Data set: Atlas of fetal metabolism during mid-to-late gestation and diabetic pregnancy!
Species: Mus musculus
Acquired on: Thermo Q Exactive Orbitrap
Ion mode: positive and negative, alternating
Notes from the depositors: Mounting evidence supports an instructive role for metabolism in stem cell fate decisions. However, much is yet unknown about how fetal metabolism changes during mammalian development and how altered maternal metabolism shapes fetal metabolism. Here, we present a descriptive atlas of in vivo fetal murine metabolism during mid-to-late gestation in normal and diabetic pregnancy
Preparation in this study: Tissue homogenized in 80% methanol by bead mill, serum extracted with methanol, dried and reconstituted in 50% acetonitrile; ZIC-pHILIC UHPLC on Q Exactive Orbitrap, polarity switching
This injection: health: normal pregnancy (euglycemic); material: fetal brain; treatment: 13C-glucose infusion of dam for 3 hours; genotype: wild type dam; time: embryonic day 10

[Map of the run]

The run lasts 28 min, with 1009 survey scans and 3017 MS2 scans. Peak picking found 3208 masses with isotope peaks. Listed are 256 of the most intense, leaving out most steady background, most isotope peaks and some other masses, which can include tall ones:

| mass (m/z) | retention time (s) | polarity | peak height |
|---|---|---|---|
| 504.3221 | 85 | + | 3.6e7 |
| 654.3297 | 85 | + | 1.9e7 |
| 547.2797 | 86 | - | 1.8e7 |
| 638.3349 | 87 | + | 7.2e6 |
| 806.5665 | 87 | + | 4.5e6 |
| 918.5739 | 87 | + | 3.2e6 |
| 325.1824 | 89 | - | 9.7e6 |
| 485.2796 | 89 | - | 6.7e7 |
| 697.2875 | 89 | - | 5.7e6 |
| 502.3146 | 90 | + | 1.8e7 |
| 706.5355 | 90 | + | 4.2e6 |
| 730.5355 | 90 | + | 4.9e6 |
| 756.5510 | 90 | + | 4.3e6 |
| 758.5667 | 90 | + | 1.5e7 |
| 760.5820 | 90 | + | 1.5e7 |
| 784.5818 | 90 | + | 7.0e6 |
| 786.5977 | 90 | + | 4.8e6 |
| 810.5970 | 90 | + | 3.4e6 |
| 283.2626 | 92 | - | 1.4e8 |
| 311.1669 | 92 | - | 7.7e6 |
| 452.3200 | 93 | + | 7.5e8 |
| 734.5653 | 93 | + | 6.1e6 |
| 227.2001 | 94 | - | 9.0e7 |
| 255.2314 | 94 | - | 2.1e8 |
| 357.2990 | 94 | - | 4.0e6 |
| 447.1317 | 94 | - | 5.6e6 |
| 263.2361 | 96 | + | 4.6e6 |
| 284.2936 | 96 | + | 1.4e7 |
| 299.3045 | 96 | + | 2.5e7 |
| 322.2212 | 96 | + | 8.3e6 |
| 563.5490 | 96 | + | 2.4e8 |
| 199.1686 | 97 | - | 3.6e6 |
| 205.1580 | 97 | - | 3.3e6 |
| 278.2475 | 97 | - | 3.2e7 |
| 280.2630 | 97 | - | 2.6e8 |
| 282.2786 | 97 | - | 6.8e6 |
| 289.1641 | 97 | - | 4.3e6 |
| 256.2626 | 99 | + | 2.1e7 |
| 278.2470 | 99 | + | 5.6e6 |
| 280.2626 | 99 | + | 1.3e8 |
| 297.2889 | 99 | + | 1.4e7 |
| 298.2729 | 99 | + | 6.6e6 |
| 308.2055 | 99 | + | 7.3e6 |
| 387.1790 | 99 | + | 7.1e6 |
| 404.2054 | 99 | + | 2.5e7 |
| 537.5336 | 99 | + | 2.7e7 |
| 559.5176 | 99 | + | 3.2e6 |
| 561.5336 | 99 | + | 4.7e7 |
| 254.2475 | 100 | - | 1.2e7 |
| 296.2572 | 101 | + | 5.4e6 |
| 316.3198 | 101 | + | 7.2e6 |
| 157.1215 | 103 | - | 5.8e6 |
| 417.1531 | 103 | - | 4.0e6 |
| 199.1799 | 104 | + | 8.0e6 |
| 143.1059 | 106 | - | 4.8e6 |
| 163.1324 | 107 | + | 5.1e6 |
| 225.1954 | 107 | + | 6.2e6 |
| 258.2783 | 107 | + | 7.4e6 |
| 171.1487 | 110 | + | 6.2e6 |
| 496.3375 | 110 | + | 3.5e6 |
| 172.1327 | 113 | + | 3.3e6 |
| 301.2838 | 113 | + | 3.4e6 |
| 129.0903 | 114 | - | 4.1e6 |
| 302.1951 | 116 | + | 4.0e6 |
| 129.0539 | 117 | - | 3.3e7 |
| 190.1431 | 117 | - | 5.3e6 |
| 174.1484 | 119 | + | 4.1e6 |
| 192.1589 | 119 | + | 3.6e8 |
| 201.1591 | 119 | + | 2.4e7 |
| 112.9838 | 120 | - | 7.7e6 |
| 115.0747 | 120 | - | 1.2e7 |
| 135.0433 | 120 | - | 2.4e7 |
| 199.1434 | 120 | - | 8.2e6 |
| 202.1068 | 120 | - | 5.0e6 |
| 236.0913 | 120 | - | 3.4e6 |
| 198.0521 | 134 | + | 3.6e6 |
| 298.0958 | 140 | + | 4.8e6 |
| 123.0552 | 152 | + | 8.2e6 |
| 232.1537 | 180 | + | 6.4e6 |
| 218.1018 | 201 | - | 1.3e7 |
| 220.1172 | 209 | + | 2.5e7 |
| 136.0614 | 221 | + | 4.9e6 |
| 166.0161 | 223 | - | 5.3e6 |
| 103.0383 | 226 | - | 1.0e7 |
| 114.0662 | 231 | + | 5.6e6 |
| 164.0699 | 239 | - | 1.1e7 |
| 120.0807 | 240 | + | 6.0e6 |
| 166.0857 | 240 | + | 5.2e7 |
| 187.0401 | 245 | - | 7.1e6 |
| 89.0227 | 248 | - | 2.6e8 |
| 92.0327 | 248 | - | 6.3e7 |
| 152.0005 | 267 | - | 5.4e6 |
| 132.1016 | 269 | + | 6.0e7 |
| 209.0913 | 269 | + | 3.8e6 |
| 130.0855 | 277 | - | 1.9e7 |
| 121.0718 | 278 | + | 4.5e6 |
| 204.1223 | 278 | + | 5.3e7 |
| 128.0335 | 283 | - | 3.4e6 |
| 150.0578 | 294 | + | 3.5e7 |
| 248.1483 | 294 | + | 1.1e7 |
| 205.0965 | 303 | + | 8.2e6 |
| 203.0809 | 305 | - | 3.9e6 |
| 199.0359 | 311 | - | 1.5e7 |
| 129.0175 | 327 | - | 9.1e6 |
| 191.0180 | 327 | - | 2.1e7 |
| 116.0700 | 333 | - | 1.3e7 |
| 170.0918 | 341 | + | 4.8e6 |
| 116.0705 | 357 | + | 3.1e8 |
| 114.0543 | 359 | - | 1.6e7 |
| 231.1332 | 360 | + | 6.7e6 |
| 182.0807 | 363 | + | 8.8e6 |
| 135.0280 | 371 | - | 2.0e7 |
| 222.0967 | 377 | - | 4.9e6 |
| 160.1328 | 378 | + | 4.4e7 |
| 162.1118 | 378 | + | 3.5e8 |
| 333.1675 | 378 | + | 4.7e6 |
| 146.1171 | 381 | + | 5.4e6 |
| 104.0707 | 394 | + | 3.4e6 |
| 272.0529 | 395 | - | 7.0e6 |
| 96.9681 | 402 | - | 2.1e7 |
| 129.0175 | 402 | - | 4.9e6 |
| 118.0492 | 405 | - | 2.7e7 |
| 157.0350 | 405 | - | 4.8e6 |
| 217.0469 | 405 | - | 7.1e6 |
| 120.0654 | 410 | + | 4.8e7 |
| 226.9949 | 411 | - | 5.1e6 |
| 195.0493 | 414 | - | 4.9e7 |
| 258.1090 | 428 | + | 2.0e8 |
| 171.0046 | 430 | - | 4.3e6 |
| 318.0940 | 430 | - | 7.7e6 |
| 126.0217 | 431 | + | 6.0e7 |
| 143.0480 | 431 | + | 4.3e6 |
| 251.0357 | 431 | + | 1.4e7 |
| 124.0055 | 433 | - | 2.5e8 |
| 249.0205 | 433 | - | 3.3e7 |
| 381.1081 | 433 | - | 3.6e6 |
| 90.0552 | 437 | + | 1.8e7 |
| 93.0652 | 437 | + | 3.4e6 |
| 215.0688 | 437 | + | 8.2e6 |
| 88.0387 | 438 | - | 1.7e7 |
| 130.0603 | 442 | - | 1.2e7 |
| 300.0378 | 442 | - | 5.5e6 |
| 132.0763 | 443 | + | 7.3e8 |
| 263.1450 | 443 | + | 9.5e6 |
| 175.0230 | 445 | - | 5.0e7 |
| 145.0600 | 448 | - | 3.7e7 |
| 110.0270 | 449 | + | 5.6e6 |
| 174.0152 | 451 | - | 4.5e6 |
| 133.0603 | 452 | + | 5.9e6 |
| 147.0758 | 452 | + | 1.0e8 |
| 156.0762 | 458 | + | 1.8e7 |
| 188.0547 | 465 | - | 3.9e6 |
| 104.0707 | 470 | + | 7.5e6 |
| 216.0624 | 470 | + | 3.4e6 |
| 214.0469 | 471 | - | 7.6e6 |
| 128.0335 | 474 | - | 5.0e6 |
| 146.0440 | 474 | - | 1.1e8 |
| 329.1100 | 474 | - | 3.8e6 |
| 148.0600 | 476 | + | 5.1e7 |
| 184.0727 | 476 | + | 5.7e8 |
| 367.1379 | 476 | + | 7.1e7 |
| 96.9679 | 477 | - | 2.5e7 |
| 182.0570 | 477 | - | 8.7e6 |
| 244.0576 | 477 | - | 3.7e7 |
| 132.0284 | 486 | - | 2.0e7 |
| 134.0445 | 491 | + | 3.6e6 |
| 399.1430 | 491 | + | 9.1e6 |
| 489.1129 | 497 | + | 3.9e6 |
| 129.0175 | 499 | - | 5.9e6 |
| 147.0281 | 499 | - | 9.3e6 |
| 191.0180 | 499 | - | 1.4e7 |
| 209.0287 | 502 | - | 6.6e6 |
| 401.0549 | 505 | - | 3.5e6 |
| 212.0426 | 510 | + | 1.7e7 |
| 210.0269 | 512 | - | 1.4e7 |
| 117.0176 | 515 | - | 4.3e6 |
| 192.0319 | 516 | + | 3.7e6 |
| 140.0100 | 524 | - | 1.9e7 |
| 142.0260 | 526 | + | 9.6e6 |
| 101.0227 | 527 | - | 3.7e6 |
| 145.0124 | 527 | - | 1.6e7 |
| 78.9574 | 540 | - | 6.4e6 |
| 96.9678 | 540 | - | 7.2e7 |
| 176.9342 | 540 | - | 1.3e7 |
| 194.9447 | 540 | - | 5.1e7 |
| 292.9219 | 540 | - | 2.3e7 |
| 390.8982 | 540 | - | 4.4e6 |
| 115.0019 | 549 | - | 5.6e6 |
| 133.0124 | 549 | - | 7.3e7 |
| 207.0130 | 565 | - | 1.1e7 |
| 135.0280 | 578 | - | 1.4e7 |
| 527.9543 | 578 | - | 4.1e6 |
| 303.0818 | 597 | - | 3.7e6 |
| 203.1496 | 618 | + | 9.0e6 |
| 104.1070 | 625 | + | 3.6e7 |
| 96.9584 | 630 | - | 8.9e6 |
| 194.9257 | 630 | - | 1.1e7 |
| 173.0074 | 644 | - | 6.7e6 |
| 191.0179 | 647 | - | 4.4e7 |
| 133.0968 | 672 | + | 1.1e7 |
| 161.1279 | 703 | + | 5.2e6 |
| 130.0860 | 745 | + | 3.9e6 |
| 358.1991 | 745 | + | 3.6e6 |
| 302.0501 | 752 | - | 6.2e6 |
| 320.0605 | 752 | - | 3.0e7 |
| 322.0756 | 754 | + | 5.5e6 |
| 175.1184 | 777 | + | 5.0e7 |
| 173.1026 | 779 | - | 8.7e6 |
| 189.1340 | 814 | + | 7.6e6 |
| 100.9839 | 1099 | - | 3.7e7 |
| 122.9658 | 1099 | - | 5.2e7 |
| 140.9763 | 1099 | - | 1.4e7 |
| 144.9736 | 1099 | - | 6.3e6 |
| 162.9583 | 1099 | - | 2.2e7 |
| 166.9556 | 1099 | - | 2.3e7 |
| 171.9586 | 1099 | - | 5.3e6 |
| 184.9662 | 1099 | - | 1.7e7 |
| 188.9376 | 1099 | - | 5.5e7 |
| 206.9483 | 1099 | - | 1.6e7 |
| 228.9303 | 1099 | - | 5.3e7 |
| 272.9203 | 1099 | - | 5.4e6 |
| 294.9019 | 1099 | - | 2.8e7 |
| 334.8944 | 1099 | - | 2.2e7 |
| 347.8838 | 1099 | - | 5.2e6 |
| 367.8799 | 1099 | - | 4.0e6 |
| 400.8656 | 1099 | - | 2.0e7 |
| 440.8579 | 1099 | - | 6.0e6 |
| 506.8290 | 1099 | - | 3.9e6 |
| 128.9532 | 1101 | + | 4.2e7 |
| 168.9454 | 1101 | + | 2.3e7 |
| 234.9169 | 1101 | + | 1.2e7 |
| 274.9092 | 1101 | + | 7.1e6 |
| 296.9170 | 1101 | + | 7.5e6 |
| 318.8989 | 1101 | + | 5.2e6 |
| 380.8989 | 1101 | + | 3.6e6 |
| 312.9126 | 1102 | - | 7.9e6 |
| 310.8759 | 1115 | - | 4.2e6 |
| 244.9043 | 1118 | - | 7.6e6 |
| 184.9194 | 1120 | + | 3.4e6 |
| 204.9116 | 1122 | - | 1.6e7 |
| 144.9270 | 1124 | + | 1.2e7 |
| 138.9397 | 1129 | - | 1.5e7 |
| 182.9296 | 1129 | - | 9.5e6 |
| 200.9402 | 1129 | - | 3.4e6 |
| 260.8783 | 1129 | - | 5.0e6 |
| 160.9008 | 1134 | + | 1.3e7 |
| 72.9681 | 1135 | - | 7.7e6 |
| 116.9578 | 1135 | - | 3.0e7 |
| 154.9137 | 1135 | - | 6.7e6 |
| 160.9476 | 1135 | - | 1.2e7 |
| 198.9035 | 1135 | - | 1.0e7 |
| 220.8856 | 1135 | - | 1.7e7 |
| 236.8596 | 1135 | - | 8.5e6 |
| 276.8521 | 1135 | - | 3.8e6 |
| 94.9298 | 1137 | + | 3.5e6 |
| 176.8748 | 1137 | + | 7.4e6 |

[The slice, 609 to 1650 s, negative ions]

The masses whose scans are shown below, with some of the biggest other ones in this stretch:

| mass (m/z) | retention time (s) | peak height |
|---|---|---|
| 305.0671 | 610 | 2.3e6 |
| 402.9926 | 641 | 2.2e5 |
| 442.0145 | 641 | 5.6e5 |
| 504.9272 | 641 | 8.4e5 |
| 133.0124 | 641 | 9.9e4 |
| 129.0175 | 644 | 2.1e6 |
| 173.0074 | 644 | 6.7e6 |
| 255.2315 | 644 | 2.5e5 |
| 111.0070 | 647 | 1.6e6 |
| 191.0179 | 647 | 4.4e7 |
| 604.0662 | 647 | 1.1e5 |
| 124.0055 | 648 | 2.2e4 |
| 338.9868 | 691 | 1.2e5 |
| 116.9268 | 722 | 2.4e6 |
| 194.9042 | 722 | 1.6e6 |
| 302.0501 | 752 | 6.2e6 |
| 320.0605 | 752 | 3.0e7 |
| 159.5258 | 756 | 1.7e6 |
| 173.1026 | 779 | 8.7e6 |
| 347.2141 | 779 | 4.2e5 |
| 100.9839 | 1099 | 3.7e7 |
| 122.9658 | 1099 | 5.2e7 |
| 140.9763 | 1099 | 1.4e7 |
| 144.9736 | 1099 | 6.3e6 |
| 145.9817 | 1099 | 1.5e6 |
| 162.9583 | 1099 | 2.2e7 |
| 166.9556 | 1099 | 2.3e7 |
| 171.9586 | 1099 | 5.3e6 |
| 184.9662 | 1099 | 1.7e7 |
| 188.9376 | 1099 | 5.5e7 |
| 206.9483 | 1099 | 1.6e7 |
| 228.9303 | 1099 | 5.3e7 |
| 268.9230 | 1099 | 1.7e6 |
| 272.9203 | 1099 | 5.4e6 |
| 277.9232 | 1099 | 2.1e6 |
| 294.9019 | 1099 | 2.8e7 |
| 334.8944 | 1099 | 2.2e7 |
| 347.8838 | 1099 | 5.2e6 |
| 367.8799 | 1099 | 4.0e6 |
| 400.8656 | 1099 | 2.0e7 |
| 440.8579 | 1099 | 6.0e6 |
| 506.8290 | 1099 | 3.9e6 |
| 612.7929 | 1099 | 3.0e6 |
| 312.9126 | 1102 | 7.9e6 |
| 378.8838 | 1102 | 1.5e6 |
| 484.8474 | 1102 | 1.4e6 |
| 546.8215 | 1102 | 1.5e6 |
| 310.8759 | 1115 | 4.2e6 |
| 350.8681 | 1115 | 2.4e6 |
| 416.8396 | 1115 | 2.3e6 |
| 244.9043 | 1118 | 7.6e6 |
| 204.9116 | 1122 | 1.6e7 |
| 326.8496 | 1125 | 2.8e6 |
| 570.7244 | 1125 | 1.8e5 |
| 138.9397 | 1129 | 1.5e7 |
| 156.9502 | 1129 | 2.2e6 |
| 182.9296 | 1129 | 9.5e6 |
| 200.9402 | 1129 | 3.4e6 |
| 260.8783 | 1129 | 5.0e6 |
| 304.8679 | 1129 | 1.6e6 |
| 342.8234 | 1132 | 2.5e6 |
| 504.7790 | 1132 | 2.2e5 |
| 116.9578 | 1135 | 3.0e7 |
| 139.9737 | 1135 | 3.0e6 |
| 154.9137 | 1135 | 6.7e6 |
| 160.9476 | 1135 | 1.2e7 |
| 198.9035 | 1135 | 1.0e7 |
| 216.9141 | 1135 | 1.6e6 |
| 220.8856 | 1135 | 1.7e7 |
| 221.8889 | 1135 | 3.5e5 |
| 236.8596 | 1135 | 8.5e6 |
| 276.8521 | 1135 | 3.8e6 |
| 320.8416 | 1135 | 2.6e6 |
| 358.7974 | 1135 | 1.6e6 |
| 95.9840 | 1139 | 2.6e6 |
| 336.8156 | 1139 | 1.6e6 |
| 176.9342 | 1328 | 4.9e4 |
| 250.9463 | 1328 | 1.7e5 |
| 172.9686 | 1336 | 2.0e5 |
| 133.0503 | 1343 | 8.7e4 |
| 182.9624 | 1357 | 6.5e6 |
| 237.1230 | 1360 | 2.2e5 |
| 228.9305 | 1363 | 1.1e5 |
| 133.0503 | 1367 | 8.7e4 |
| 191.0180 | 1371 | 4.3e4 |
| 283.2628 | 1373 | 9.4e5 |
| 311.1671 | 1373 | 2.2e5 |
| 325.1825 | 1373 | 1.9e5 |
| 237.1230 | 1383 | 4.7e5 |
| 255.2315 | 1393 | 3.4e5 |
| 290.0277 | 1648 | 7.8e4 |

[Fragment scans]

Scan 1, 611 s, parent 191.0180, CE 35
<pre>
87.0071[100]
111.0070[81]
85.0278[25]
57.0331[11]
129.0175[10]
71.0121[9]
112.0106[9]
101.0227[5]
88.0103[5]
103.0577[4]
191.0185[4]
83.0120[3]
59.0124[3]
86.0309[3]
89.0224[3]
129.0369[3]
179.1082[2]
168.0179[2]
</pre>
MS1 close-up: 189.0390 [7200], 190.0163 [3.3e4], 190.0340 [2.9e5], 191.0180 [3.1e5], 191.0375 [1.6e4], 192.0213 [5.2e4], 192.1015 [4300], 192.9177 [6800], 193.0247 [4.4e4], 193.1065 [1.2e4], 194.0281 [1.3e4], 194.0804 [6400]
The ion is C6H7O7-. A better scan would help confirm this. Some main peaks are unassigned, so the spectrum may be mixed.

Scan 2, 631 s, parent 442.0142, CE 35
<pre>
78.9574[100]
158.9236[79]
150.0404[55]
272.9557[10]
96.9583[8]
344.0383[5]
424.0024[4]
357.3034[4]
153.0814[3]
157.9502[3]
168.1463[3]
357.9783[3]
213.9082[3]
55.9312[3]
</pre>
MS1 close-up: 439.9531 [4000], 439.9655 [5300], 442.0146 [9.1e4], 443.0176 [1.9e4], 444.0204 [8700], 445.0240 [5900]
[M-H]- of C10H15N5O11P2, probably Guanosine diphosphate, Nc1nc(=O)c2ncn(C3OC(COP(=O)(O)OP(=O)(O)O)C(O)C3O)c2[nH]1. Some main peaks are unassigned, so the spectrum may be mixed.

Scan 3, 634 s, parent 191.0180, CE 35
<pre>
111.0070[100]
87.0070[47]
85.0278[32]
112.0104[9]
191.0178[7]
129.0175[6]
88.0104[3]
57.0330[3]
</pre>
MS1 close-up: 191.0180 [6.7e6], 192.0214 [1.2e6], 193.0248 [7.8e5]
The ion is C6H7O7-. A better scan would help confirm this. Some main peaks are unassigned, so the spectrum may be mixed.

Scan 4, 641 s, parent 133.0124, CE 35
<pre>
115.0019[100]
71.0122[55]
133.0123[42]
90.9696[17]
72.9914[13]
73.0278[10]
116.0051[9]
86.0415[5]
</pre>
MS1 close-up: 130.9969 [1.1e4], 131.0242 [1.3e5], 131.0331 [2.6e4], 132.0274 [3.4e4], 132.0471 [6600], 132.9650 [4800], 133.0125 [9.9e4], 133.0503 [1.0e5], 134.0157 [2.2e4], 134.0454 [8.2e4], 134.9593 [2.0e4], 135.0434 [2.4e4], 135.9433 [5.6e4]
Losses from the precursor: H2O to 115.0019. Formula: undetermined. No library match. The spectrum may be mixed.

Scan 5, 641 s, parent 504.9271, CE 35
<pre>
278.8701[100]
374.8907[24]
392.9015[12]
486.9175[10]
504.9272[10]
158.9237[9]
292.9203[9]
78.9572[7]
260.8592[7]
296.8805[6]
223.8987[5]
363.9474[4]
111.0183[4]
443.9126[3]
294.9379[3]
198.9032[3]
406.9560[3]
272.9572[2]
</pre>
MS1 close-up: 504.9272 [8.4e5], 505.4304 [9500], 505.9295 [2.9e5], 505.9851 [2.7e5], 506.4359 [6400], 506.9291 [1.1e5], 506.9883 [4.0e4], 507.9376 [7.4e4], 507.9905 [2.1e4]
Reads as inorganic or metal-containing ion.

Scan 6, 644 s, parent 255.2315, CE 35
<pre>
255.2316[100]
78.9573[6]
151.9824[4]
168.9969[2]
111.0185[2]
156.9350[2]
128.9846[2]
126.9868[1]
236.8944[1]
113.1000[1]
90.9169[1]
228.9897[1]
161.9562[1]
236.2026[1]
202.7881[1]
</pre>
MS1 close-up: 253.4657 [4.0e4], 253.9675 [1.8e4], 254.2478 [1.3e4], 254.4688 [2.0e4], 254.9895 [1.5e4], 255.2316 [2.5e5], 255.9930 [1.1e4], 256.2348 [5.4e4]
Tentative composition C16H31O2-. A better scan would help confirm this.

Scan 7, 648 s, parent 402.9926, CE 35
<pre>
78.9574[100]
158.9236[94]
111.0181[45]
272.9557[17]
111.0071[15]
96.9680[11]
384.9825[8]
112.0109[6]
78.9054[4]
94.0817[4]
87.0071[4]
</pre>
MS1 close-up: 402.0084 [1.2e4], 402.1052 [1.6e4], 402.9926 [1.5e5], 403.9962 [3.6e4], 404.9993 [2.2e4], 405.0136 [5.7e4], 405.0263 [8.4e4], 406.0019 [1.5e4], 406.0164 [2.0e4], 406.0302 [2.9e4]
The ion is C9H13N2O12P2-. Some main peaks are unassigned, so the spectrum may be mixed.

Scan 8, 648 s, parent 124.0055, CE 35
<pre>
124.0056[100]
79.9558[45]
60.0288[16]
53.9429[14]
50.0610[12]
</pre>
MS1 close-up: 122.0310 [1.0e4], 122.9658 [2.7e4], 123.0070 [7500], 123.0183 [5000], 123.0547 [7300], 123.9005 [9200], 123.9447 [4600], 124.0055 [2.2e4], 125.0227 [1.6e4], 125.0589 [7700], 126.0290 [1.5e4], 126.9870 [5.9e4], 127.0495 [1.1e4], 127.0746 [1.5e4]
Reads as inorganic or metal-containing ion. A better scan would help confirm this.

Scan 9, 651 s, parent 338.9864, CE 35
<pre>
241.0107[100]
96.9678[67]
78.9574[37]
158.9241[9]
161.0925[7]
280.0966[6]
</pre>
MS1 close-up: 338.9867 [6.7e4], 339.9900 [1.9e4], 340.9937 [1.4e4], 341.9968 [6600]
Losses from the precursor: H3PO4 to 241.0107. Formula: undetermined. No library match.

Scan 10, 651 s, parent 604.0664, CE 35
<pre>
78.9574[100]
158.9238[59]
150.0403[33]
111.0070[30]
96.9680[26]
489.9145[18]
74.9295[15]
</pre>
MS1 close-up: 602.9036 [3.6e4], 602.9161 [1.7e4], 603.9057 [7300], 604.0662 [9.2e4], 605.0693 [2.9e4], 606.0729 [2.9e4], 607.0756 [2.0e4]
The ion is C16H24N5O16P2-. Some main peaks are unassigned, so the spectrum may be mixed.

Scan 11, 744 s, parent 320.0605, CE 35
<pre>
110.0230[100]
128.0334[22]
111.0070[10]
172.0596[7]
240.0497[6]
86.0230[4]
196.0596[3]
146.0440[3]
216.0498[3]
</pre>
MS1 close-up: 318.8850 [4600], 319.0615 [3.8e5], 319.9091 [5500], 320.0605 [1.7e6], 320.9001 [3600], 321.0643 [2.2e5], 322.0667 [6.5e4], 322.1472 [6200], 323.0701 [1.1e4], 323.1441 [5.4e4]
Ion C11H14NO10-, likely [M-H]- of C11H15NO10; structure open. Class: Carboxylic acids and derivatives.
Candidates for C11H15NO10 [M-H]-, with the chance of each:
- O=C(O)CCC(NC(=O)CC(O)(CC(=O)O)C(=O)O)C(=O)O, p=0.47
- O=C(O)CCC(NC(=O)C(O)(CC(=O)O)CC(=O)O)C(=O)O, p=0.30
- other, p=0.23
Assigned peaks:
- 240.0497 = C10H10NO6-

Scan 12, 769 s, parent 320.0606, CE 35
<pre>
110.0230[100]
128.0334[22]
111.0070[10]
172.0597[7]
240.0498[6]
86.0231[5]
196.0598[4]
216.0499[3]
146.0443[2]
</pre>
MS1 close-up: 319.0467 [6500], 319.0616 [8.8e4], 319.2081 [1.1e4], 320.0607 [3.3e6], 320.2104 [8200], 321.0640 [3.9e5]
Ion C11H14NO10-, likely [M-H]- of C11H15NO10; structure open. Class: Carboxylic acids and derivatives.
Candidates for C11H15NO10 [M-H]-, with the chance of each:
- O=C(O)CCC(NC(=O)CC(O)(CC(=O)O)C(=O)O)C(=O)O, p=0.47
- O=C(O)CCC(NC(=O)C(O)(CC(=O)O)CC(=O)O)C(=O)O, p=0.30
- other, p=0.23
Assigned peaks:
- 240.0498 = C10H10NO6-

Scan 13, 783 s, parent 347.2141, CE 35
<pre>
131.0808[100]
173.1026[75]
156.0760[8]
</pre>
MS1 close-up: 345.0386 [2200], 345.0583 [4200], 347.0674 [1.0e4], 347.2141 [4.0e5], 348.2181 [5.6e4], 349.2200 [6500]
The ion is C12H27N8O4-.

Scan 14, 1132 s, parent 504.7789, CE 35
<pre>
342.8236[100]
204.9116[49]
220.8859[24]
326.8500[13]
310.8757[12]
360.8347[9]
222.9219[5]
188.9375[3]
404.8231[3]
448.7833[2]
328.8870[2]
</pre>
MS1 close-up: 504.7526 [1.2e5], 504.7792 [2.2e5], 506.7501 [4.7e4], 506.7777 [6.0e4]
Reads as inorganic or metal-containing ion.

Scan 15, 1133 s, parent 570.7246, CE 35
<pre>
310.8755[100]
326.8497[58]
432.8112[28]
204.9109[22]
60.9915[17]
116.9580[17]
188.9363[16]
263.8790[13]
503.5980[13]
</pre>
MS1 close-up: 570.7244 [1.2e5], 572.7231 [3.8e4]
Reads as inorganic or metal-containing ion.

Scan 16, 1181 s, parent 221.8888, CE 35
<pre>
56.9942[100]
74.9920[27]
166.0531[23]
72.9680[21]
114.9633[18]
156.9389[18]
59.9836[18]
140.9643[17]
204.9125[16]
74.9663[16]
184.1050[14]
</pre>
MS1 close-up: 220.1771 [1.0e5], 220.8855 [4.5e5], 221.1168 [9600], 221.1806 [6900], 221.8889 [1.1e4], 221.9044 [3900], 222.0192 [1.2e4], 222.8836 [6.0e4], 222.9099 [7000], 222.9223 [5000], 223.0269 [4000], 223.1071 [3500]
Reads as inorganic or metal-containing ion. The spectrum may be mixed.

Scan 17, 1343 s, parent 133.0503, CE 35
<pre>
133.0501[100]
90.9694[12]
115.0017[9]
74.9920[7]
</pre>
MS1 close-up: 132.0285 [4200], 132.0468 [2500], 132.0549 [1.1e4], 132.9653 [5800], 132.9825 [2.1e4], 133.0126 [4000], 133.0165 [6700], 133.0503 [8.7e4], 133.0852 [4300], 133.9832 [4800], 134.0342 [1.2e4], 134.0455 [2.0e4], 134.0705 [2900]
Tentative composition C5H9O4-. A better scan would help confirm this.

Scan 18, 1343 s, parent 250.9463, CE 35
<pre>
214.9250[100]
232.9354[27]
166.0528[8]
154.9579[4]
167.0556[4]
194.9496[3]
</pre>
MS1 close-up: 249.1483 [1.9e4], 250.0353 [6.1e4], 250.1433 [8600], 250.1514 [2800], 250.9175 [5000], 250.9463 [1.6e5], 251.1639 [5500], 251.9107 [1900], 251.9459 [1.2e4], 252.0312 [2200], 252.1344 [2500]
Reads as inorganic or metal-containing ion.

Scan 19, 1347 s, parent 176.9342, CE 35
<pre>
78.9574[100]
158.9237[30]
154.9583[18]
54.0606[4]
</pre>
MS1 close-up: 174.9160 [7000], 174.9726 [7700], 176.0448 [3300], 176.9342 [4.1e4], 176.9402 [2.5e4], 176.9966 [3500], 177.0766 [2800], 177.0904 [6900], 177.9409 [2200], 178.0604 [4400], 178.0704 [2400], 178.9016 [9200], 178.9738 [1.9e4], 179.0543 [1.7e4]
Reads as inorganic or metal-containing ion.

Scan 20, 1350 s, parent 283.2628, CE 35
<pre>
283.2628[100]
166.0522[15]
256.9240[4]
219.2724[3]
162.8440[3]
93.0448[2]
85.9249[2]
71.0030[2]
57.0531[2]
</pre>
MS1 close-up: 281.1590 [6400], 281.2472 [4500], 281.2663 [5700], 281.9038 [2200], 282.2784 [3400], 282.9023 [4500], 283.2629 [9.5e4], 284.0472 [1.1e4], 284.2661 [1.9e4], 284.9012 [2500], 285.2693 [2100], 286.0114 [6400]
Tentative composition C18H35O2-.

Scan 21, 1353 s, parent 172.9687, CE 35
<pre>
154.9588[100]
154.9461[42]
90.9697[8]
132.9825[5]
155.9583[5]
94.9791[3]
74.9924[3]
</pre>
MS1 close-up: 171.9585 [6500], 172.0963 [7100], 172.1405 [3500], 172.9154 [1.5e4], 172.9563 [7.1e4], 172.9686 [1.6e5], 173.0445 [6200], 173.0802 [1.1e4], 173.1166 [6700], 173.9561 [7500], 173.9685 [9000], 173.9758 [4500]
Reads as inorganic or metal-containing ion.

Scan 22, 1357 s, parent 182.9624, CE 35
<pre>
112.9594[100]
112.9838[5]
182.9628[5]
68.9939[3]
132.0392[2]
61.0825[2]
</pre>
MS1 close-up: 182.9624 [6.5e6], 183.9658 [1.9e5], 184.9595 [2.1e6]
Ranked ion formulas (unconfirmed): C3H4ClN2O3S- 0.13. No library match.

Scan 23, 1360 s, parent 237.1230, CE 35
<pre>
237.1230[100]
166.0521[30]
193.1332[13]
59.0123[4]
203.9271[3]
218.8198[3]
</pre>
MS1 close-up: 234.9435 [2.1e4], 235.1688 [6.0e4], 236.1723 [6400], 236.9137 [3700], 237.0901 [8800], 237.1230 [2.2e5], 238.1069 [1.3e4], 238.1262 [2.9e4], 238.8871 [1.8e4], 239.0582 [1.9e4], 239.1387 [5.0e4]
Tentative composition C12H17N2O3-. A better scan would help confirm this.
Assigned peaks:
- 237.1230 = C12H17N2O3- precursor
- 193.1332 = C11H17N2O-
- 166.0521 = C8H8NO3-

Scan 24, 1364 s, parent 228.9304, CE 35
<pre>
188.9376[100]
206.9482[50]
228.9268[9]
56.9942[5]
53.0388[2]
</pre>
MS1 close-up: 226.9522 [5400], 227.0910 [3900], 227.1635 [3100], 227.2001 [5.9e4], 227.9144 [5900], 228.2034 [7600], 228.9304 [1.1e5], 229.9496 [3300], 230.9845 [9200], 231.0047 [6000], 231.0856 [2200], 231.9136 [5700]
Reads as inorganic or metal-containing ion.

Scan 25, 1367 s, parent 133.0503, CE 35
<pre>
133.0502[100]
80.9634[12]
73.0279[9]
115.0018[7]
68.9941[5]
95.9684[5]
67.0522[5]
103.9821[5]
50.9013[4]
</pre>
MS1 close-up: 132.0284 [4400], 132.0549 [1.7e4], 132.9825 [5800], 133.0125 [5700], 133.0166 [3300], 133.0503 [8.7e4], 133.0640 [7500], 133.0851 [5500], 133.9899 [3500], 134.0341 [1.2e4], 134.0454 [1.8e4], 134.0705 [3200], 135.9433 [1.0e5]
Tentative composition C5H9O4-. A better scan would help confirm this.

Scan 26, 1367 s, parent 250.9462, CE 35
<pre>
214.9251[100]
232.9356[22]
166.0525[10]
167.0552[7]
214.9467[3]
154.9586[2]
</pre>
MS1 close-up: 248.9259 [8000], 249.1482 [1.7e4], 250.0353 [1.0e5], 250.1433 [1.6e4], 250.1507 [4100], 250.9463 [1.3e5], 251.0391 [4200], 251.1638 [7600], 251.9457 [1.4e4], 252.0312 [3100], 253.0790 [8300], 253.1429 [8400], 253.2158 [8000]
Reads as inorganic or metal-containing ion.

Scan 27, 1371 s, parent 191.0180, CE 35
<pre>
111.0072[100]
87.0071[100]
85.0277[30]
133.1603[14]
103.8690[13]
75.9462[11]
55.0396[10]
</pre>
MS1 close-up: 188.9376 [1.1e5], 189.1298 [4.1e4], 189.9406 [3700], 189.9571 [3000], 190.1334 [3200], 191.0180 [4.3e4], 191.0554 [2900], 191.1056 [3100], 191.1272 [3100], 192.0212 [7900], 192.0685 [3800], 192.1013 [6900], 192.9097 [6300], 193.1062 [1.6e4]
The ion is C6H7O7-. A better scan would help confirm this. Some main peaks are unassigned, so the spectrum may be mixed.

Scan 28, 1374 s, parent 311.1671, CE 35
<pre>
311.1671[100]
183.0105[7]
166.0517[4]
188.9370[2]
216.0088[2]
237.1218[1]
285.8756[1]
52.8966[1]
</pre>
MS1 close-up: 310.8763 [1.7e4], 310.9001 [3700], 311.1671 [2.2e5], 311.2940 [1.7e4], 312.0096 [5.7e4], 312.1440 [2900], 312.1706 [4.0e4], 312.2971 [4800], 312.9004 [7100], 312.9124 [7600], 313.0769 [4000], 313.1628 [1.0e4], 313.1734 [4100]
Tentative composition C17H27O3S-.

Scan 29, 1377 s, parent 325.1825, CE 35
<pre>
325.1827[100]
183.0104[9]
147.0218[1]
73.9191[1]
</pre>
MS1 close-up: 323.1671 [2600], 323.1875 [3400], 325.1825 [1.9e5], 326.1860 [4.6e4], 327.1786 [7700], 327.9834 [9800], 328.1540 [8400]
Tentative composition C18H29O3S-.

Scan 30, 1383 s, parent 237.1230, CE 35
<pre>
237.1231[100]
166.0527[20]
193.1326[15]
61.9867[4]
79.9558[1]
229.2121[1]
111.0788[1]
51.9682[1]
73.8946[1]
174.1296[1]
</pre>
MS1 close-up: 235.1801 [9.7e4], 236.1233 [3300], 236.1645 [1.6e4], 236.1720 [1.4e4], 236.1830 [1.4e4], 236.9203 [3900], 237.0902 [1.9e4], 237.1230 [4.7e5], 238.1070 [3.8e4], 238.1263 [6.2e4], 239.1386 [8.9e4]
Tentative composition C12H17N2O3-. A better scan would help confirm this.

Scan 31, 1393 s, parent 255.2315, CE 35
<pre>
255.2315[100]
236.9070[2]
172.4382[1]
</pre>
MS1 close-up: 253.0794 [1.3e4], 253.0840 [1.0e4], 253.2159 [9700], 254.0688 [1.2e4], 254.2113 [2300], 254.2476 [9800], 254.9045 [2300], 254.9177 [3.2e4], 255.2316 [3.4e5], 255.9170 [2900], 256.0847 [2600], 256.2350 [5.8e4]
Tentative composition C16H31O2-. A better scan would help confirm this.

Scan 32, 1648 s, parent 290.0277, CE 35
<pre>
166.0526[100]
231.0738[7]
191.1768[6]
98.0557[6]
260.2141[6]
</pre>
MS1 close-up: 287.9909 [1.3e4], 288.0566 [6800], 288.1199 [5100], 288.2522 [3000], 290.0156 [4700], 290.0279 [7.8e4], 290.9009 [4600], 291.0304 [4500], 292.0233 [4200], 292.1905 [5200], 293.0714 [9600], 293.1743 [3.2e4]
Ranked ion formulas (unconfirmed): C13H13BrN3- 0.27. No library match.

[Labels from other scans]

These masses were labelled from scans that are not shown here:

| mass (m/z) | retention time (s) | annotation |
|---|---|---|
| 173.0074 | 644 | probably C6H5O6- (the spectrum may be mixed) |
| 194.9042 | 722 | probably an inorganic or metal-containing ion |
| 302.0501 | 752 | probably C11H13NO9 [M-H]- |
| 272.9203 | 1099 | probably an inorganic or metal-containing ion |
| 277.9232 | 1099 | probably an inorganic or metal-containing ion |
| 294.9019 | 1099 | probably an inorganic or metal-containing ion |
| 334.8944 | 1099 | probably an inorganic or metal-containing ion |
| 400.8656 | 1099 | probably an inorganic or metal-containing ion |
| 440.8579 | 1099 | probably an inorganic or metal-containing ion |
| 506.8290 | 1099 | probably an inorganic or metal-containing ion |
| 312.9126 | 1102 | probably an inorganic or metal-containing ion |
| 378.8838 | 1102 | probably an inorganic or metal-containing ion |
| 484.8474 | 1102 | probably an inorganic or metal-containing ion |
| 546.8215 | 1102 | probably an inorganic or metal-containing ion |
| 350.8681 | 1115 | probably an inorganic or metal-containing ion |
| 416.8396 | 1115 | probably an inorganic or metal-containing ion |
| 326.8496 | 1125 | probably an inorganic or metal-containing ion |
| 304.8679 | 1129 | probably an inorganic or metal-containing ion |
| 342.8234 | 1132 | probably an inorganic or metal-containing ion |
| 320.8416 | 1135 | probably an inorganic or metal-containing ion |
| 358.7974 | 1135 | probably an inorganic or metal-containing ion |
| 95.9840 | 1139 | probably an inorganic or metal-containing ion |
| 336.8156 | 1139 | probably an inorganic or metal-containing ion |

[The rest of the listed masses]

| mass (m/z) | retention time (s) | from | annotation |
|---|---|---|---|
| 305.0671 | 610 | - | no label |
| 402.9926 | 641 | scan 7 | probably C9H13N2O12P2- (the spectrum may be mixed) |
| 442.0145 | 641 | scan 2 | likely Guanosine diphosphate, C10H15N5O11P2 [M-H]- (the spectrum may be mixed) |
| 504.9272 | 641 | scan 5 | probably an inorganic or metal-containing ion |
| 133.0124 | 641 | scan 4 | no label |
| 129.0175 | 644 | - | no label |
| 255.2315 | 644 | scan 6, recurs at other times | tentatively C16H31O2- (perhaps background, or a peak's tail) |
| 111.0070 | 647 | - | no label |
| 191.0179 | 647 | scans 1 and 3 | probably C6H7O7- (the spectrum may be mixed) |
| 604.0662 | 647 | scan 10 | probably C16H24N5O16P2- (the spectrum may be mixed) |
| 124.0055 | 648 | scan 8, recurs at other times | probably an inorganic or metal-containing ion (perhaps background, or a peak's tail) |
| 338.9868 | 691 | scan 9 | no label |
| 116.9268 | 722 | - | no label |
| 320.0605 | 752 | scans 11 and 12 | probably C11H15NO10 [M-H]- |
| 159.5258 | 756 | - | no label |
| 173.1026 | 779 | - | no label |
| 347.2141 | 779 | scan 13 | C12H27N8O4- |
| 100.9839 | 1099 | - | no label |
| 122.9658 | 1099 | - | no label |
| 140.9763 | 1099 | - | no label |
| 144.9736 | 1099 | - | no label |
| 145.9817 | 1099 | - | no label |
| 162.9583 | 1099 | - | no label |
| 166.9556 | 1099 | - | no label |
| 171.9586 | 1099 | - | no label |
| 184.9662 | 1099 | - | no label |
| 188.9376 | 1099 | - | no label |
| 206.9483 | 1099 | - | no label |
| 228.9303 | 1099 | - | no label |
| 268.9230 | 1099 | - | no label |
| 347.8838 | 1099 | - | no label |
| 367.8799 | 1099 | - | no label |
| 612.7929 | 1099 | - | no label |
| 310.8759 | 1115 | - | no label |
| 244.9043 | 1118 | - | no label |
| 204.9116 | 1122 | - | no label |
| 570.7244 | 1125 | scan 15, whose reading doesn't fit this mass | no label |
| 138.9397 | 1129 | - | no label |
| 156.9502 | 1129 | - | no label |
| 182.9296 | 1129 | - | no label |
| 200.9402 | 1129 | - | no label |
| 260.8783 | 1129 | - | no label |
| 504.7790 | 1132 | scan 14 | probably an inorganic or metal-containing ion |
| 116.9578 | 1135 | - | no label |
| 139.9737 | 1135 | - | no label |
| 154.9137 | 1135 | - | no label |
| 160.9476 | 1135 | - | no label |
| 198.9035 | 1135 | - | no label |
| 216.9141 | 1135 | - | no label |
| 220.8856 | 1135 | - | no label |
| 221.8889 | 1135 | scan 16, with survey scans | probably an isotope peak of 220.8856 |
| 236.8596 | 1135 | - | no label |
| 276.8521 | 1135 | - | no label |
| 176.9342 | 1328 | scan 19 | probably an inorganic or metal-containing ion |
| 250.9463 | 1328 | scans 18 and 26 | probably an inorganic or metal-containing ion |
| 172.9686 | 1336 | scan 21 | probably an inorganic or metal-containing ion |
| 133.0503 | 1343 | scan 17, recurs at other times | tentatively C5H9O4- (perhaps background, or a peak's tail) |
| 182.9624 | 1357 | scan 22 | no label |
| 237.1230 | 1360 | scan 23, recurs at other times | tentatively C12H17N2O3- (perhaps background, or a peak's tail) |
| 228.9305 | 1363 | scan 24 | probably an inorganic or metal-containing ion |
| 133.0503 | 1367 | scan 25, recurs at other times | tentatively C5H9O4- (perhaps background, or a peak's tail) |
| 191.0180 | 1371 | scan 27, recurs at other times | probably C6H7O7- (the spectrum may be mixed) (perhaps background, or a peak's tail) |
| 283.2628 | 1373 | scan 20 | tentatively C18H35O2- |
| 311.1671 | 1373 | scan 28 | tentatively C17H27O3S- |
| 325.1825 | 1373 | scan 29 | tentatively C18H29O3S- |
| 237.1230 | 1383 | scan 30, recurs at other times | tentatively C12H17N2O3- (perhaps background, or a peak's tail) |
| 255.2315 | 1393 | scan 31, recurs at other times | tentatively C16H31O2- (perhaps background, or a peak's tail) |
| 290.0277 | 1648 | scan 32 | no label |